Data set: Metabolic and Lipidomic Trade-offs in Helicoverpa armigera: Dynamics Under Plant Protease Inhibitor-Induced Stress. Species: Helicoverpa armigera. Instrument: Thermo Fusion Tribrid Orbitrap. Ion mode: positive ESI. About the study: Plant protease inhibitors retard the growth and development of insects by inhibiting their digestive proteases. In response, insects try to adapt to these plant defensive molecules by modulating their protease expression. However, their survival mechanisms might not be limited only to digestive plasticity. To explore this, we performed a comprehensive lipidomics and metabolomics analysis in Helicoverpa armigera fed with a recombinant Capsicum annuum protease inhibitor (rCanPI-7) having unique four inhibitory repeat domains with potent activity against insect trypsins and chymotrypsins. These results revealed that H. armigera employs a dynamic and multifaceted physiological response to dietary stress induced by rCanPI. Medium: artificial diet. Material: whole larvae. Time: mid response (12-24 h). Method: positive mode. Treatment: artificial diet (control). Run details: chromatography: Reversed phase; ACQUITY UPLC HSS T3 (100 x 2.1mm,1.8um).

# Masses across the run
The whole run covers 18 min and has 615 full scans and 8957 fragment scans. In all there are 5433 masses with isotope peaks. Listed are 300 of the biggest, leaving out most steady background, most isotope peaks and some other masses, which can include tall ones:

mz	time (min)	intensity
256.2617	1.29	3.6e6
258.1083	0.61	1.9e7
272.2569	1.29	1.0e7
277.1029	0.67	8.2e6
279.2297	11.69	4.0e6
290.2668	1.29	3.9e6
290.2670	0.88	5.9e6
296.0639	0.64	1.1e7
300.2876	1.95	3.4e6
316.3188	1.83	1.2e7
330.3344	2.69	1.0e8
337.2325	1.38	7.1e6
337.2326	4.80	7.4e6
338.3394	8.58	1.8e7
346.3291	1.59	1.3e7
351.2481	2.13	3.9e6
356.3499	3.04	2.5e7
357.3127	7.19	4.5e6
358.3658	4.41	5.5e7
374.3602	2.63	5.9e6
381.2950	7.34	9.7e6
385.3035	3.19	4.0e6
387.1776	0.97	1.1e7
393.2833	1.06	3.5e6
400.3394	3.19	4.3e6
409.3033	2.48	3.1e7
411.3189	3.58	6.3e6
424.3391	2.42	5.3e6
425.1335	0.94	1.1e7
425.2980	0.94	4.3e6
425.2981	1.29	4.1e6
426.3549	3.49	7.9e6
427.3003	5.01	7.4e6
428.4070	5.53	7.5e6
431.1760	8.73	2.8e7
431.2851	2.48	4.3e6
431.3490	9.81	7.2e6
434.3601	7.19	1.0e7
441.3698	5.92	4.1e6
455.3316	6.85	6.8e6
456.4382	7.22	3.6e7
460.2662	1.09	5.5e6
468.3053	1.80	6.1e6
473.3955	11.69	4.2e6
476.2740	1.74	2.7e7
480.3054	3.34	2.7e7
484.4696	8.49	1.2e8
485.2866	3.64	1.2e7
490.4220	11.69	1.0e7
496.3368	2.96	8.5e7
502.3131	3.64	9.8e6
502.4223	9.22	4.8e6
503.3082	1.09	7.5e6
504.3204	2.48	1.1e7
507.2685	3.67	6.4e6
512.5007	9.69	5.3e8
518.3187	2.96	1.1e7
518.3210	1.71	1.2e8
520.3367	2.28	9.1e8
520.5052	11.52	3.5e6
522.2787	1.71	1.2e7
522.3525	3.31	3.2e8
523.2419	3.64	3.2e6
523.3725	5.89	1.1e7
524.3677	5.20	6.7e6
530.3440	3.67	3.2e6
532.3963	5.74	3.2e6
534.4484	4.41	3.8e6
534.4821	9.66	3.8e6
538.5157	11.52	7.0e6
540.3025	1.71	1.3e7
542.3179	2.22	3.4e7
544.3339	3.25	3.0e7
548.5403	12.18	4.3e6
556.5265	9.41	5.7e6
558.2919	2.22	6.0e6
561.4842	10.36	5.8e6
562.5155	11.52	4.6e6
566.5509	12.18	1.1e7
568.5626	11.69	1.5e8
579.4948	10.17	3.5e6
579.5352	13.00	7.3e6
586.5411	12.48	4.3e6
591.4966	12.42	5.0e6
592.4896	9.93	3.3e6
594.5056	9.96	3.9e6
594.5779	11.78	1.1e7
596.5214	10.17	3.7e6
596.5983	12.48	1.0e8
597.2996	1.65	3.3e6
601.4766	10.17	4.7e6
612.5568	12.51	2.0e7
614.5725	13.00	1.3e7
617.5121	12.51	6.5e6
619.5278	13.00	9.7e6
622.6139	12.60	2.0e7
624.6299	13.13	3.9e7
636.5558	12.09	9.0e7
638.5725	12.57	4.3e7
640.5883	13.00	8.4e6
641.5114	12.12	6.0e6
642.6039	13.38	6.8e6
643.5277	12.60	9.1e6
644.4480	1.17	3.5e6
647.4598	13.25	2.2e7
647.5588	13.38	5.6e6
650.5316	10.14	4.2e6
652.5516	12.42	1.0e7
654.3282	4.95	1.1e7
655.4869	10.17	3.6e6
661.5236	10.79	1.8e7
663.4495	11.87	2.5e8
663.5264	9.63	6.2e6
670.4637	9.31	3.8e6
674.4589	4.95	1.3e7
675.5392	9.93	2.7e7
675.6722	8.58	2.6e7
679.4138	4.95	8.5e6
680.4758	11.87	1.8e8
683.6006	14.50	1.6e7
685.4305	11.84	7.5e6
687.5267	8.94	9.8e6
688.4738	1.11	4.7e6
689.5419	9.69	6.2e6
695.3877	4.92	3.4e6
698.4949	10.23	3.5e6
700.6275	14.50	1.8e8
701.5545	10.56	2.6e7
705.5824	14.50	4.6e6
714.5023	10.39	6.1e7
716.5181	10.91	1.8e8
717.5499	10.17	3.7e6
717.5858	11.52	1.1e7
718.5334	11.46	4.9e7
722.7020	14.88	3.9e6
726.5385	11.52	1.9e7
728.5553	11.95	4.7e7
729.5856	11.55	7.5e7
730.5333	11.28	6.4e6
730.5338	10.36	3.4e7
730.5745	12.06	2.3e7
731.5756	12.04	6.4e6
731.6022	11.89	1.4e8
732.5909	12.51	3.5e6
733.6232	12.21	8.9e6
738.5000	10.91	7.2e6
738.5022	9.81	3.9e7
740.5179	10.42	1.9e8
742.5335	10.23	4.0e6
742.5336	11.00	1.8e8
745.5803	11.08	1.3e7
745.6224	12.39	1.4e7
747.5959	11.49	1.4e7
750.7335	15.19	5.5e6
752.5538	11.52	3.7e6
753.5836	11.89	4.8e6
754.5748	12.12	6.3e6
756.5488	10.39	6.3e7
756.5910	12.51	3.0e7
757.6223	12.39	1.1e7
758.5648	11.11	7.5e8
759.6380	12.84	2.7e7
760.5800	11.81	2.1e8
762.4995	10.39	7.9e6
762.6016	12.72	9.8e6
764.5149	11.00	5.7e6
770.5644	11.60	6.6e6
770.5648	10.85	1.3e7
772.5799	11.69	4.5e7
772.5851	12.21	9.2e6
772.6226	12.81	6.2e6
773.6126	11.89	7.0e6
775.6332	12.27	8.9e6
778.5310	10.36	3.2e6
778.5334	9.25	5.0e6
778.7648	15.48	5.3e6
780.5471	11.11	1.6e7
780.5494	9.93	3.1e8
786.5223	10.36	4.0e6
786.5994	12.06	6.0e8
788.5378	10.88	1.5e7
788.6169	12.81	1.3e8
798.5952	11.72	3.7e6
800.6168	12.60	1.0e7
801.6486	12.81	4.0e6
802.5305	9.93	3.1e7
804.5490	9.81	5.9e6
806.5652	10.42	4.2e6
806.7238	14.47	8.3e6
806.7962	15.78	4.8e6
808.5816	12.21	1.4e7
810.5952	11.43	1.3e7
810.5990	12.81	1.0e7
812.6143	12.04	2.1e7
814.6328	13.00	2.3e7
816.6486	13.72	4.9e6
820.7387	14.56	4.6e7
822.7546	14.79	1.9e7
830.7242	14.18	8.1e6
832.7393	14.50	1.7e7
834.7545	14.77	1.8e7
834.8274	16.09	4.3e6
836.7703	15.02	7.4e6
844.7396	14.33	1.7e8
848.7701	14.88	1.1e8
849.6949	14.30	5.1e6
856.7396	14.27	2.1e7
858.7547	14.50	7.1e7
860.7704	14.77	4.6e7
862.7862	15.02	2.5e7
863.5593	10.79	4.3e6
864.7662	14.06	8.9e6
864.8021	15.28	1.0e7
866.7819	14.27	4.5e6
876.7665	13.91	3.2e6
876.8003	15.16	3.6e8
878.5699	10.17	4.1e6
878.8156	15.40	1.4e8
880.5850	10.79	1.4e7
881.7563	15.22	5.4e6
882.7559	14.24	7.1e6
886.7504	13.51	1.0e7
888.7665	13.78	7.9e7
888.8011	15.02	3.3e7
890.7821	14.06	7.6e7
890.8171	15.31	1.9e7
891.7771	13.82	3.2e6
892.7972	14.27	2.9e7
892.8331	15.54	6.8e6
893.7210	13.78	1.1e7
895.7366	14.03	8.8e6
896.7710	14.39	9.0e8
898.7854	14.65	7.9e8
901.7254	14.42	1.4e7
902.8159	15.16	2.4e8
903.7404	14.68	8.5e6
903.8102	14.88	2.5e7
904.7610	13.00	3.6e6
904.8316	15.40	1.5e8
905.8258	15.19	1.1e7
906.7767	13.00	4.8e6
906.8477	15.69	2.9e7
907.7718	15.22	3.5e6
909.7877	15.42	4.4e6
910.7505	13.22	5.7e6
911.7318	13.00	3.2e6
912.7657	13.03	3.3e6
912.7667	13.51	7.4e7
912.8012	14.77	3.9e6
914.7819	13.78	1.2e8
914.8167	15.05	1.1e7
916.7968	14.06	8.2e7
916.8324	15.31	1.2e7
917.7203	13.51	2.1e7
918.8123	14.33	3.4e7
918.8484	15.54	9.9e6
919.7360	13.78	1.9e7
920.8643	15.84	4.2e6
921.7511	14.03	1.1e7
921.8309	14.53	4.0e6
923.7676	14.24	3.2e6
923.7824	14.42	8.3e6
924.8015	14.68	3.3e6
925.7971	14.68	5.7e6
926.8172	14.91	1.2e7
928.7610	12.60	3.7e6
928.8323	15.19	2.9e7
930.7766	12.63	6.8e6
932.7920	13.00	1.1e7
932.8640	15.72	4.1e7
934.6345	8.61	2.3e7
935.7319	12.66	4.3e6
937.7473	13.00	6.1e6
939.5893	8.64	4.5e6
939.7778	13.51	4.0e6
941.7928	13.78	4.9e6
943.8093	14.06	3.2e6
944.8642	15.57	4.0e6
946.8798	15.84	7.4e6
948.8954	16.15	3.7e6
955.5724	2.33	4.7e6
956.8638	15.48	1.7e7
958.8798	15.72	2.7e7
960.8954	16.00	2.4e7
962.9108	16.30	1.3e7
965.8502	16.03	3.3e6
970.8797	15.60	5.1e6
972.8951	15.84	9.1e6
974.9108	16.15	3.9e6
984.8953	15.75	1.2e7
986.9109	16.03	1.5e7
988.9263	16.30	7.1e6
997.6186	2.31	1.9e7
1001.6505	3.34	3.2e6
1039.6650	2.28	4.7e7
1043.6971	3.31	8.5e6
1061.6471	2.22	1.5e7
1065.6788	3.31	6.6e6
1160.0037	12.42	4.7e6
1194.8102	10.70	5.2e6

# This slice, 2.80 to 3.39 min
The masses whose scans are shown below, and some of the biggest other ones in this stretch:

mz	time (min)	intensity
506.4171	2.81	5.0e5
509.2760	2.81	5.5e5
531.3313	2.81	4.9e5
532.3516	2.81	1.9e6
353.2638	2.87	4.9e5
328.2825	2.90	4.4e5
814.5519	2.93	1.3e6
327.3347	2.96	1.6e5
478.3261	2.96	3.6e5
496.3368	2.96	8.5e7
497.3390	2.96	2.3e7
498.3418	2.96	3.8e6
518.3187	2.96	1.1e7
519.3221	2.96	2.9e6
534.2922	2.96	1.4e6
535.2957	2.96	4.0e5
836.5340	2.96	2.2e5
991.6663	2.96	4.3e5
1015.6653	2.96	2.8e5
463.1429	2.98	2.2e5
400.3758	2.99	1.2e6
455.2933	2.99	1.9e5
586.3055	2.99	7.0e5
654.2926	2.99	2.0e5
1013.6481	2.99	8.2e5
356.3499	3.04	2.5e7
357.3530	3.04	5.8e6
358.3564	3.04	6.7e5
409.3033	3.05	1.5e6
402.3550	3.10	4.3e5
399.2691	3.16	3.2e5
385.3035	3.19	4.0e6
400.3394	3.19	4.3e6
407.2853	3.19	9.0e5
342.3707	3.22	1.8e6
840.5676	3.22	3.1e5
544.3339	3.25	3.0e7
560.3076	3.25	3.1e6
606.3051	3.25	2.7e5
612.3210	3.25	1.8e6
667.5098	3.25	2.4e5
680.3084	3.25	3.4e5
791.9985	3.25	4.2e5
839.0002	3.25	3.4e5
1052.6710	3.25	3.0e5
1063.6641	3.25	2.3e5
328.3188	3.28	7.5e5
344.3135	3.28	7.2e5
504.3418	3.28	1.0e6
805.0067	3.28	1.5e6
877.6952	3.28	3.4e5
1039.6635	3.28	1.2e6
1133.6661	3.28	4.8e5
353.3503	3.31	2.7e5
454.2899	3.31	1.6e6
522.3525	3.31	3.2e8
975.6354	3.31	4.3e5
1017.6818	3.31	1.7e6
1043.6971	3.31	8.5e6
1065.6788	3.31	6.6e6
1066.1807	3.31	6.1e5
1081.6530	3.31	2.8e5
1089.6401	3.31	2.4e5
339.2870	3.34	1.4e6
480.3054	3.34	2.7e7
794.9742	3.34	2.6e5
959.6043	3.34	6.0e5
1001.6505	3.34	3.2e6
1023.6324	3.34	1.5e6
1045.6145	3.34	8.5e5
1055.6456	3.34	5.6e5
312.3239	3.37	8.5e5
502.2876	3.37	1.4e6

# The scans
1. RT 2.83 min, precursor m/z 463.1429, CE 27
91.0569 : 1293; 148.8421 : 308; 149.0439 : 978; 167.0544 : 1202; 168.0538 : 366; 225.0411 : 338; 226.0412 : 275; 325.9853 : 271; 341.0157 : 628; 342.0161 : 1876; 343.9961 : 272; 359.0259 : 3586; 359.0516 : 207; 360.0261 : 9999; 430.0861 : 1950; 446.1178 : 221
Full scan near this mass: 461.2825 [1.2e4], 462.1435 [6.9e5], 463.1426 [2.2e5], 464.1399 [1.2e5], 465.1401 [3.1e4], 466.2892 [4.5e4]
Likely siloxane background ion. This scan alone may not settle the call.

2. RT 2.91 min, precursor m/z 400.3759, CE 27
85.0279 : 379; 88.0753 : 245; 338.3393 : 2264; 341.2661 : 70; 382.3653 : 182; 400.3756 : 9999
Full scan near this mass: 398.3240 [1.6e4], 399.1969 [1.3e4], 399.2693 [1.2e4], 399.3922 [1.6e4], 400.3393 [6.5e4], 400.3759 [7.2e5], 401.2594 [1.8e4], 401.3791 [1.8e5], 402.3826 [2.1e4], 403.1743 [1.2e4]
C24H50NO3+; most likely C24H49NO3 as [M+H]+. No structure assigned.
Annotated peaks: m/z 85.0279 C4H5O2+; m/z 88.0753 C4H10NO+; m/z 338.3393 C22H44NO+ (C2H6O2 lost); m/z 382.3653 C24H48NO2+ (H2O lost); m/z 400.3756 C24H50NO3+ precursor
Chance of each structure for C24H49NO3 [M+H]+: CCCCCCCCC=CCCCCCCCCN(CCO)CCOCCO: 0.46; none of these: 0.54

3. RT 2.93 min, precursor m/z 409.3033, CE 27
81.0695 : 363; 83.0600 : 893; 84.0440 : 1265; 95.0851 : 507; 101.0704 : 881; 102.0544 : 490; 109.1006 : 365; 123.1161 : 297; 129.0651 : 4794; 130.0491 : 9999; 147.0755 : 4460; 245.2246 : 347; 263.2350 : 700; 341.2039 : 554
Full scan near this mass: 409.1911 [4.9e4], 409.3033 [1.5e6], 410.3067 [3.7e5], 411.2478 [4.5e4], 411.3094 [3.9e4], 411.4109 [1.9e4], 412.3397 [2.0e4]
C23H41N2O4+; most likely C23H40N2O4 as [M+H]+. No structure assigned.
Annotated peaks: m/z 83.0600 C4H7N2+; m/z 84.0440 C4H6NO+; m/z 95.0851 C7H11+; m/z 101.0704 C4H9N2O+; m/z 102.0544 C4H8NO2+; m/z 129.0651 C5H9N2O2+; m/z 130.0491 C5H8NO3+; m/z 147.0755 C5H11N2O3+; m/z 263.2350 C18H31O+

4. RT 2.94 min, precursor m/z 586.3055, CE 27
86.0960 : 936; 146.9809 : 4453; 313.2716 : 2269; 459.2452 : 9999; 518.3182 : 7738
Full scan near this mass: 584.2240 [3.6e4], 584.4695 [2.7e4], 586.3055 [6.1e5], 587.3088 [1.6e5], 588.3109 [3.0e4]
Small ions: 86.0960 C5H12N+. Candidate ion formulas, none certain: C33H45KN3O4+ 0.47.

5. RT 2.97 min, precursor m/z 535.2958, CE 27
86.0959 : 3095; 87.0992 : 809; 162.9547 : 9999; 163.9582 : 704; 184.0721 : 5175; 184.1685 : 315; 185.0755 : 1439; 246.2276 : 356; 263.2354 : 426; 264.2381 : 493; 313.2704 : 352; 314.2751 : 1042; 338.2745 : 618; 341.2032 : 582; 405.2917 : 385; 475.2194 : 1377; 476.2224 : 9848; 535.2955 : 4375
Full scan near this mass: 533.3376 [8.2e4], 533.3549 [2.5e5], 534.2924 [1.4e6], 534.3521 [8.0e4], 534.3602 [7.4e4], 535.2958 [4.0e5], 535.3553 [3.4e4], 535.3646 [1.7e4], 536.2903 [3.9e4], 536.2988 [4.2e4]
Tentatively the lipid LPC 16:0 (C24H50NO7P, [M+K]+). The selected precursor is its M+1 isotope peak.

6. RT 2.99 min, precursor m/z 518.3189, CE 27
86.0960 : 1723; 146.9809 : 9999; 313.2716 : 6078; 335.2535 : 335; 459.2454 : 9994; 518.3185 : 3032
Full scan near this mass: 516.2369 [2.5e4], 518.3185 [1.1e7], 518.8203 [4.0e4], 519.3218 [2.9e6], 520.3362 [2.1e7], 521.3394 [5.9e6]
Tentatively the lipid LPC 16:0 (C24H50NO7P, [M+Na]+).
Annotated peaks: m/z 86.0960 C5H12N+; m/z 146.9809 C2H5NaO4P+; m/z 313.2716 C19H37O3+; m/z 459.2454 C21H41NaO7P+ (C3H9N lost); m/z 518.3185 C24H50NNaO7P+ precursor

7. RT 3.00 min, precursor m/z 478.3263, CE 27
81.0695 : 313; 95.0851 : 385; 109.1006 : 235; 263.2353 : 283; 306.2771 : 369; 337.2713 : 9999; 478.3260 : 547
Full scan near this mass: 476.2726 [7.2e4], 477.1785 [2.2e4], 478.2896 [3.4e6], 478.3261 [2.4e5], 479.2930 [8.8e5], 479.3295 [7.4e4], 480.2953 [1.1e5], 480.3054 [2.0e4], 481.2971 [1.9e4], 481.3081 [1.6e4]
Best ion formula, uncertain: C24H49NO6P+. The spectrum may be mixed.
Annotated peaks: m/z 337.2713 C21H37O3+; m/z 478.3260 C24H49NO6P+ precursor

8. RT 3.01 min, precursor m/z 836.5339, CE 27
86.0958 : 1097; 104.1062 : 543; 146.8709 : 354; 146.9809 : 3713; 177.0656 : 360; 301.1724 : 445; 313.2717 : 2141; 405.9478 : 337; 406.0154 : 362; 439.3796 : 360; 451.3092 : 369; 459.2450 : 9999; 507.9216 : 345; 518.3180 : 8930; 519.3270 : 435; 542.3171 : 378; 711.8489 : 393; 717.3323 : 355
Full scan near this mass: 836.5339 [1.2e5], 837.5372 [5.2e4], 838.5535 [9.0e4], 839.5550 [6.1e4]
Small ions: 104.1062 C5H14NO+, 86.0958 C5H12N+.

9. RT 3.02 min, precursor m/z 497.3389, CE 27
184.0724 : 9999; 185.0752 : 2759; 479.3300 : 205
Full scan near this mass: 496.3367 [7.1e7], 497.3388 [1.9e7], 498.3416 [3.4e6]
Best ion formula, uncertain: C24H51NO7P+. The selected precursor is its M+1 isotope peak.

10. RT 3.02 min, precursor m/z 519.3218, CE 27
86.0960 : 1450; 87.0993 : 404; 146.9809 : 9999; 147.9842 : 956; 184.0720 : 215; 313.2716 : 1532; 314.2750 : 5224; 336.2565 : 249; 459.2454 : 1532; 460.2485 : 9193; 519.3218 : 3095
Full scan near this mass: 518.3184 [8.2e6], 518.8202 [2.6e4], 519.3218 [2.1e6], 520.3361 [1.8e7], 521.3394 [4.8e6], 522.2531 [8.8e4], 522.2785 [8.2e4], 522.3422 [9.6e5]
Tentatively the lipid LPC 16:0 (C24H50NO7P, [M+Na]+). The selected precursor is its M+1 isotope peak.

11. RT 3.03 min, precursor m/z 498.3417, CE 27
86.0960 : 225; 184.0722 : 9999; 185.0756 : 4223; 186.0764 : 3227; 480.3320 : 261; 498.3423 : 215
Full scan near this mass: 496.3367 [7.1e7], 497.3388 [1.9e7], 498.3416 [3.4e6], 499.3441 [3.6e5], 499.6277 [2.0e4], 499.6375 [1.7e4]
Best ion formula, uncertain: C24H51NO7P+. The selected precursor is its M+2 isotope peak.

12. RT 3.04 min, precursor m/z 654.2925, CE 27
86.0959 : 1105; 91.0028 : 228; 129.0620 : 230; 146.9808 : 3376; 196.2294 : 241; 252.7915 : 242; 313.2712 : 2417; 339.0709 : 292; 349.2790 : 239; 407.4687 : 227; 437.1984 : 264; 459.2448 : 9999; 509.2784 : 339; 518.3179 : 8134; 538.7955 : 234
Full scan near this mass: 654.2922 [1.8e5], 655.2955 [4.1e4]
Small ions: 86.0959 C5H12N+. Candidate ion formulas, none certain: C35H44NO11+ 0.11.

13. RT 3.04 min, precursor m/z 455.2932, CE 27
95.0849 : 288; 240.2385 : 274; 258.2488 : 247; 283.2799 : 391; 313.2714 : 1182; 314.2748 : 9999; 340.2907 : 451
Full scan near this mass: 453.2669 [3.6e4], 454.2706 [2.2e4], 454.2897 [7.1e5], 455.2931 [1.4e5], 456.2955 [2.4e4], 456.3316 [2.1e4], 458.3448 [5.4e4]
Best ion formula, uncertain: C21H45NO7P+. Class: Glycerophospholipids. The selected precursor is its M+1 isotope peak.

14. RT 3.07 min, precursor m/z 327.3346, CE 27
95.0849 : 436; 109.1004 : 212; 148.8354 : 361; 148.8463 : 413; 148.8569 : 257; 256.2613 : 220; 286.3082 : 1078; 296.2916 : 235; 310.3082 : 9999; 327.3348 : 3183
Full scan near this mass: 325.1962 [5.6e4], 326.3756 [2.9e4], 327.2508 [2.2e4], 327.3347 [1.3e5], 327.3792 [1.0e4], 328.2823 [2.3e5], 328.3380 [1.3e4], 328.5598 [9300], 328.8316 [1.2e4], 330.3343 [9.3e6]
C20H43N2O+; most likely C20H42N2O as [M+H]+. No structure assigned. Class: Fatty Acyls.
Annotated peaks: m/z 95.0849 C7H11+; m/z 286.3082 C18H40NO+ (C2H3N lost); m/z 310.3082 C20H40NO+ (NH3 lost); m/z 327.3348 C20H43N2O+ precursor
Chance of each structure for C20H42N2O [M+H]+: palmitoylputrescine, CCCCCCCCCCCCCCCC(=O)NCCCCN: 0.12; none of these: 0.88

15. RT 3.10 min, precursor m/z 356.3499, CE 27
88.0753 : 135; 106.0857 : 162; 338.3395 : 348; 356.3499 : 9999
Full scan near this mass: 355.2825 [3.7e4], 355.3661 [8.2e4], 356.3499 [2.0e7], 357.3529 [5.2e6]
Tentatively n-oleyldiethanolamine, CCCCCCCCC=CCCCCCCCCN(CCO)CCO or a related isomer (C22H45NO2, [M+H]+).
Annotated peaks: m/z 88.0753 C4H10NO+; m/z 106.0857 C4H12NO2+; m/z 338.3395 C22H44NO+ (H2O lost); m/z 356.3499 C22H46NO2+ precursor

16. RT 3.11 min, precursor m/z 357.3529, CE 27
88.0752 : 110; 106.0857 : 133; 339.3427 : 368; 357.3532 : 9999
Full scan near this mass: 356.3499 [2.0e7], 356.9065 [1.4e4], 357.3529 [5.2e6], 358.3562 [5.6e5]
Best ion formula, uncertain: C22H46NO2+. The selected precursor is its M+1 isotope peak.

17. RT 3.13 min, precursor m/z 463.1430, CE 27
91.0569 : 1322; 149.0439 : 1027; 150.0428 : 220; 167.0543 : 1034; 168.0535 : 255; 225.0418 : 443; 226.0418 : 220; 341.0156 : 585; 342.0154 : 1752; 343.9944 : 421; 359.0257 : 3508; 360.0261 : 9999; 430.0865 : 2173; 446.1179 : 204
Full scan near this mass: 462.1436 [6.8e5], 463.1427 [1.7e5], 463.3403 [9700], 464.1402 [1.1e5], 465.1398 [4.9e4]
Likely siloxane background ion. This scan alone may not settle the call.

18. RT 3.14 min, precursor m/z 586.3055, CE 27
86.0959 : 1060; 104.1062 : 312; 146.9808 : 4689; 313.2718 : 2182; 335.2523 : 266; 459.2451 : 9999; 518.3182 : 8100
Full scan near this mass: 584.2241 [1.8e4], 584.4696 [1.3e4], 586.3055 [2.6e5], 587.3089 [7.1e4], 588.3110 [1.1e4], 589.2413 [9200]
Candidate ion formulas, none certain: C33H45KN3O4+ 0.53. Top candidate: [M+K]+ of C33H45N3O4. If C33H45KN3O4+: assigned product ions: 518.3182 C33H44NO4+, 313.2718 C19H37O3+, 86.0959 C5H12N+.

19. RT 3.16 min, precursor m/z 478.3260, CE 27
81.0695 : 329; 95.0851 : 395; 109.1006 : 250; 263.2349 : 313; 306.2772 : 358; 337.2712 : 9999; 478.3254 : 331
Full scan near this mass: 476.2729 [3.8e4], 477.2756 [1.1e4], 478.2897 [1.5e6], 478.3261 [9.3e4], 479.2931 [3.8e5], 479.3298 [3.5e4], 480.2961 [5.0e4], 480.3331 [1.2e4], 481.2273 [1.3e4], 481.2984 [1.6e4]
Best ion formula, uncertain: C24H49NO6P+. The spectrum may be mixed.
Annotated peaks: m/z 337.2712 C21H37O3+; m/z 478.3254 C24H49NO6P+ precursor

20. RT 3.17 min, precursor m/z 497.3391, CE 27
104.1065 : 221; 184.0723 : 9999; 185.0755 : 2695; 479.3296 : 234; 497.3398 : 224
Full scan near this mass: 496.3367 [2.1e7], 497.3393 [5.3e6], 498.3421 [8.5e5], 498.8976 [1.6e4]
Ion formula C24H51NO7P+; adduct and structure open. The selected precursor is its M+1 isotope peak.

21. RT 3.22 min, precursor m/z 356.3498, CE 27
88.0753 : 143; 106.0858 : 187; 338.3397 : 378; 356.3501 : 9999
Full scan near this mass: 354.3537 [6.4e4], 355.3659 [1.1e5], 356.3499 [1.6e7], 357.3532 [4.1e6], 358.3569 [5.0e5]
Tentatively n-oleyldiethanolamine, CCCCCCCCC=CCCCCCCCCN(CCO)CCO or a related isomer (C22H45NO2, [M+H]+).
Annotated peaks: m/z 88.0753 C4H10NO+; m/z 106.0858 C4H12NO2+; m/z 338.3397 C22H44NO+ (H2O lost); m/z 356.3501 C22H46NO2+ precursor

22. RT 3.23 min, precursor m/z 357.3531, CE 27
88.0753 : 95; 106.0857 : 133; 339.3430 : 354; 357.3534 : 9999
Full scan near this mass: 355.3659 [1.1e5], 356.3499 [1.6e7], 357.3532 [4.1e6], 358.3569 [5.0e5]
Best ion formula, uncertain: C22H46NO2+. The selected precursor is its M+1 isotope peak.

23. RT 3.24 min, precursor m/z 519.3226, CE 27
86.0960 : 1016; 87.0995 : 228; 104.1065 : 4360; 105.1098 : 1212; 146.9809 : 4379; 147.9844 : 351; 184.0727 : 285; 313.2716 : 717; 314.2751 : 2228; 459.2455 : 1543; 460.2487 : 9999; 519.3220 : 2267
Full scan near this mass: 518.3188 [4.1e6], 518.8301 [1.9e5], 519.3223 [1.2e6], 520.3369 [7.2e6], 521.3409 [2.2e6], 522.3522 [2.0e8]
Tentatively the lipid LPC 16:0 (C24H50NO7P, [M+Na]+). The selected precursor is its M+1 isotope peak.

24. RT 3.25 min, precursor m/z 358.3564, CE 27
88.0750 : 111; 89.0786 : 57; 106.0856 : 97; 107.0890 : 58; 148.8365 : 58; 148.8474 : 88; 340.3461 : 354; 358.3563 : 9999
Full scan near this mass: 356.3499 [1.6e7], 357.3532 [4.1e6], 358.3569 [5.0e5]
Losses from the precursor: H2O to 340.3461. Small ions: 106.0856 C4H12NO2+, 88.0750 C4H10NO+.

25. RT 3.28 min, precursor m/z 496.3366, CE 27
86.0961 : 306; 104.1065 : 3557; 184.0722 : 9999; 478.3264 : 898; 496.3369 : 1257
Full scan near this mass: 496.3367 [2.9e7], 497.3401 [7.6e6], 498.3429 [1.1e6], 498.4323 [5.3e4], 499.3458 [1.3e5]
This mass peaks at the same time as that of scan 6, and the two masses fit one molecule, C24H50NO7P, as [M+Na]+ there and [M+H]+ here. Fragments are those of a lysophosphatidylcholine. Mass fits LPC 16:0, C24H50NO7P, as [M+H]+.
Annotated peaks: m/z 104.1065 C5H14NO+; m/z 184.0722 C5H15NO4P+; m/z 478.3264 C24H49NO6P+ (H2O lost); m/z 496.3369 C24H51NO7P+ precursor

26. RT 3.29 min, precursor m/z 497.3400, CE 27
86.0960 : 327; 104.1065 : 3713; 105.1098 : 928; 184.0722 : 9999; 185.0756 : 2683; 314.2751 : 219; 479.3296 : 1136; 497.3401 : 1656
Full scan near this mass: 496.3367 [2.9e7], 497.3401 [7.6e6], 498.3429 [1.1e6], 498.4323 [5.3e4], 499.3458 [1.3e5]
Ion formula C24H51NO7P+; adduct and structure open. The selected precursor is its M+1 isotope peak.

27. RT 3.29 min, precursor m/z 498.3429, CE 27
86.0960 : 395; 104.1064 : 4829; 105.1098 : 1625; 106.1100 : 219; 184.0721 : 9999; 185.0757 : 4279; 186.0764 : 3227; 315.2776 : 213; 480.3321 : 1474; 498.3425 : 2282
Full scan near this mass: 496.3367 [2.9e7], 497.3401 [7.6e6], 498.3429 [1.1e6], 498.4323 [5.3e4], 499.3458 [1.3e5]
Losses from the precursor: H2O to 480.3321. Small ions: 104.1064 C5H14NO+. Commonly read as 104.1064 (choline), though other structures fit. Candidate ion formulas, none certain: C25H49NNaO7+ 0.24.

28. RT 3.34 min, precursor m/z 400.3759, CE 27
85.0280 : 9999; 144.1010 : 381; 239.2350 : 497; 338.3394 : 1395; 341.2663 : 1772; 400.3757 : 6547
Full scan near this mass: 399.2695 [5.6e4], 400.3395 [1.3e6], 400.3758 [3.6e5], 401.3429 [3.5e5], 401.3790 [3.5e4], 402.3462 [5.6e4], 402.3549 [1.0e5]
Candidate ion formulas, none certain: C24H50NO3+ 0.89. Top candidate: [M+H]+ of C24H49NO3. If C24H50NO3+: assigned product ions: 338.3394 C22H44NO+, 239.2350 C16H31O+, 85.0280 C4H5O2+. The spectrum may be mixed.

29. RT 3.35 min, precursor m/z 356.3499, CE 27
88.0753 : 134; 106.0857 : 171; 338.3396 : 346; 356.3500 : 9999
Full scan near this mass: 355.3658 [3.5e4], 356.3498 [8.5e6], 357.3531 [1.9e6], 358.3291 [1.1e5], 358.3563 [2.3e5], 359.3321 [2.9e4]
Tentatively n-oleyldiethanolamine, CCCCCCCCC=CCCCCCCCCN(CCO)CCO or a related isomer (C22H45NO2, [M+H]+).
Annotated peaks: m/z 88.0753 C4H10NO+; m/z 106.0857 C4H12NO2+; m/z 338.3396 C22H44NO+ (H2O lost); m/z 356.3500 C22H46NO2+ precursor

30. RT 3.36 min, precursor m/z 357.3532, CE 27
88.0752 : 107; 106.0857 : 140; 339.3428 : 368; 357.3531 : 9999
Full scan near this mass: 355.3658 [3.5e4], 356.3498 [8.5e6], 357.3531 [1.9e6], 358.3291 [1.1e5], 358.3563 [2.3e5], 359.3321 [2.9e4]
Best ion formula, uncertain: C22H46NO2+. The selected precursor is its M+1 isotope peak.

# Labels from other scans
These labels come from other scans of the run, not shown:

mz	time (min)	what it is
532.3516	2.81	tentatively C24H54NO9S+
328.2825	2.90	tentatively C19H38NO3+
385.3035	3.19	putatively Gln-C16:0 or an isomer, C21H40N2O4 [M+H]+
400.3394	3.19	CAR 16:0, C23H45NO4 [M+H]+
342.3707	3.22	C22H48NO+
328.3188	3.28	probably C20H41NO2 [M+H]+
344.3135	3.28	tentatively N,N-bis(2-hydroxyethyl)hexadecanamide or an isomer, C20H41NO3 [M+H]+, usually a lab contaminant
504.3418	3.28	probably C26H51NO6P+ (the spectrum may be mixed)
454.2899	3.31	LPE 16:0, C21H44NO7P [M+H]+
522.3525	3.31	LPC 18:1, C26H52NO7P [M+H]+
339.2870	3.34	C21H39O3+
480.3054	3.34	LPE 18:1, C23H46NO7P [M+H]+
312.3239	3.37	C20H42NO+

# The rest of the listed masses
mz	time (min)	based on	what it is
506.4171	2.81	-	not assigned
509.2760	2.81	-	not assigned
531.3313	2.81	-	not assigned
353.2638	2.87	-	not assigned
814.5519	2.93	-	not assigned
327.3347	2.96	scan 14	probably C20H42N2O [M+H]+
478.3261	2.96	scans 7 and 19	tentatively C24H49NO6P+ (the spectrum may be mixed)
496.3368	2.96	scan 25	LPC 16:0, C24H50NO7P [M+H]+
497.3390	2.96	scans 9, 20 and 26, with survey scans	probably an isotope peak of 496.3368
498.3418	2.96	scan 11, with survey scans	probably an isotope peak of 496.3368
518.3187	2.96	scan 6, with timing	probably [M+Na]+ of the molecule that gives 496.3368 (LPC 16:0)
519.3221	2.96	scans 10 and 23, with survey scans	probably an isotope peak of 518.3187
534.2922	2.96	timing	probably [M+K]+ of the molecule that gives 496.3368 (LPC 16:0)
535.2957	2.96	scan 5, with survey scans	probably an isotope peak of 534.2922
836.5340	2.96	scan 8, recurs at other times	not assigned (perhaps background, or a peak's tail)
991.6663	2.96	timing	probably [2M+H]+ of the molecule that gives 496.3368 (LPC 16:0)
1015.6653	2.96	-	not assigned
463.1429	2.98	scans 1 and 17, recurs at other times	probably a siloxane background ion (perhaps background, or a peak's tail)
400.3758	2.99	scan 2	probably C24H49NO3 [M+H]+
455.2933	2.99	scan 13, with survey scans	probably an isotope peak of 454.2899
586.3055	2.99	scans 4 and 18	not assigned
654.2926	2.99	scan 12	not assigned
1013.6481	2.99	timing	probably [2M+Na]+ of the molecule that gives 496.3368 (LPC 16:0)
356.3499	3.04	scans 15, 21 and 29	tentatively n-oleyldiethanolamine or an isomer, C22H45NO2 [M+H]+, usually a lab contaminant
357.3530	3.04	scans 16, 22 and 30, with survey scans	probably an isotope peak of 356.3499
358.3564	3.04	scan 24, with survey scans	probably an isotope peak of 356.3499
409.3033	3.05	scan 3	probably C23H40N2O4 [M+H]+
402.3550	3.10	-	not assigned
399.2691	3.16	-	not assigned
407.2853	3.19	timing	probably [M+Na]+ of the molecule that gives 385.3035 (putatively Gln-C16:0 or an isomer)
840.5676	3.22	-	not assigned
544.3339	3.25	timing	probably [M+Na]+ of the molecule that gives 522.3525 (LPC 18:1)
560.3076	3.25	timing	probably [M+K]+ of the molecule that gives 522.3525 (LPC 18:1)
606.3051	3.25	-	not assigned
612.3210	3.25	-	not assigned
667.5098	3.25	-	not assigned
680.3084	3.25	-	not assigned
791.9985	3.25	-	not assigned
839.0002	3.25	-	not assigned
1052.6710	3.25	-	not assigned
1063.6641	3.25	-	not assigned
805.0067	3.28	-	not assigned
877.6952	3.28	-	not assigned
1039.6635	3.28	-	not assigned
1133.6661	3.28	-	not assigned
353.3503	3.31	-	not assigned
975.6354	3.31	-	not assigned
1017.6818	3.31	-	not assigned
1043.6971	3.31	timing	probably [2M+H]+ of the molecule that gives 522.3525 (LPC 18:1)
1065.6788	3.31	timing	probably [2M+Na]+ of the molecule that gives 522.3525 (LPC 18:1)
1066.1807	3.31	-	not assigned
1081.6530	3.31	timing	probably [2M+K]+ of the molecule that gives 522.3525 (LPC 18:1)
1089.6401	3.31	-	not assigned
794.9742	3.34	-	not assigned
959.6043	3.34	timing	probably [2M+H]+ of the molecule that gives 480.3054 (LPE 18:1)
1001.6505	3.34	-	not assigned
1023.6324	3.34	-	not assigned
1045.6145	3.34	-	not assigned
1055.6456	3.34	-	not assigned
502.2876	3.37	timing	probably [M+Na]+ of the molecule that gives 480.3054 (LPE 18:1)

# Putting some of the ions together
- At 2.96 min, 5 masses probably come from one molecule, LPC 16:0 (C24H50NO7P): 496.3368 [M+H]+, 518.3187 [M+Na]+, 534.2922 [M+K]+, 991.6663 [2M+H]+ and 1013.6481 [2M+Na]+.
- At 3.19 min, 2 masses probably come from one molecule, putatively Gln-C16:0 or an isomer (C21H40N2O4): 385.3035 [M+H]+ and 407.2853 [M+Na]+.
- At 3.31 min, 6 masses probably come from one molecule, LPC 18:1 (C26H52NO7P): 522.3525 [M+H]+, 544.3339 [M+Na]+, 560.3076 [M+K]+, 1043.6971 [2M+H]+, 1065.6788 [2M+Na]+ and 1081.6530 [2M+K]+.
- At 3.34 min, 3 masses probably come from one molecule, LPE 18:1 (C23H46NO7P): 480.3054 [M+H]+, 502.2876 [M+Na]+ and 959.6043 [2M+H]+.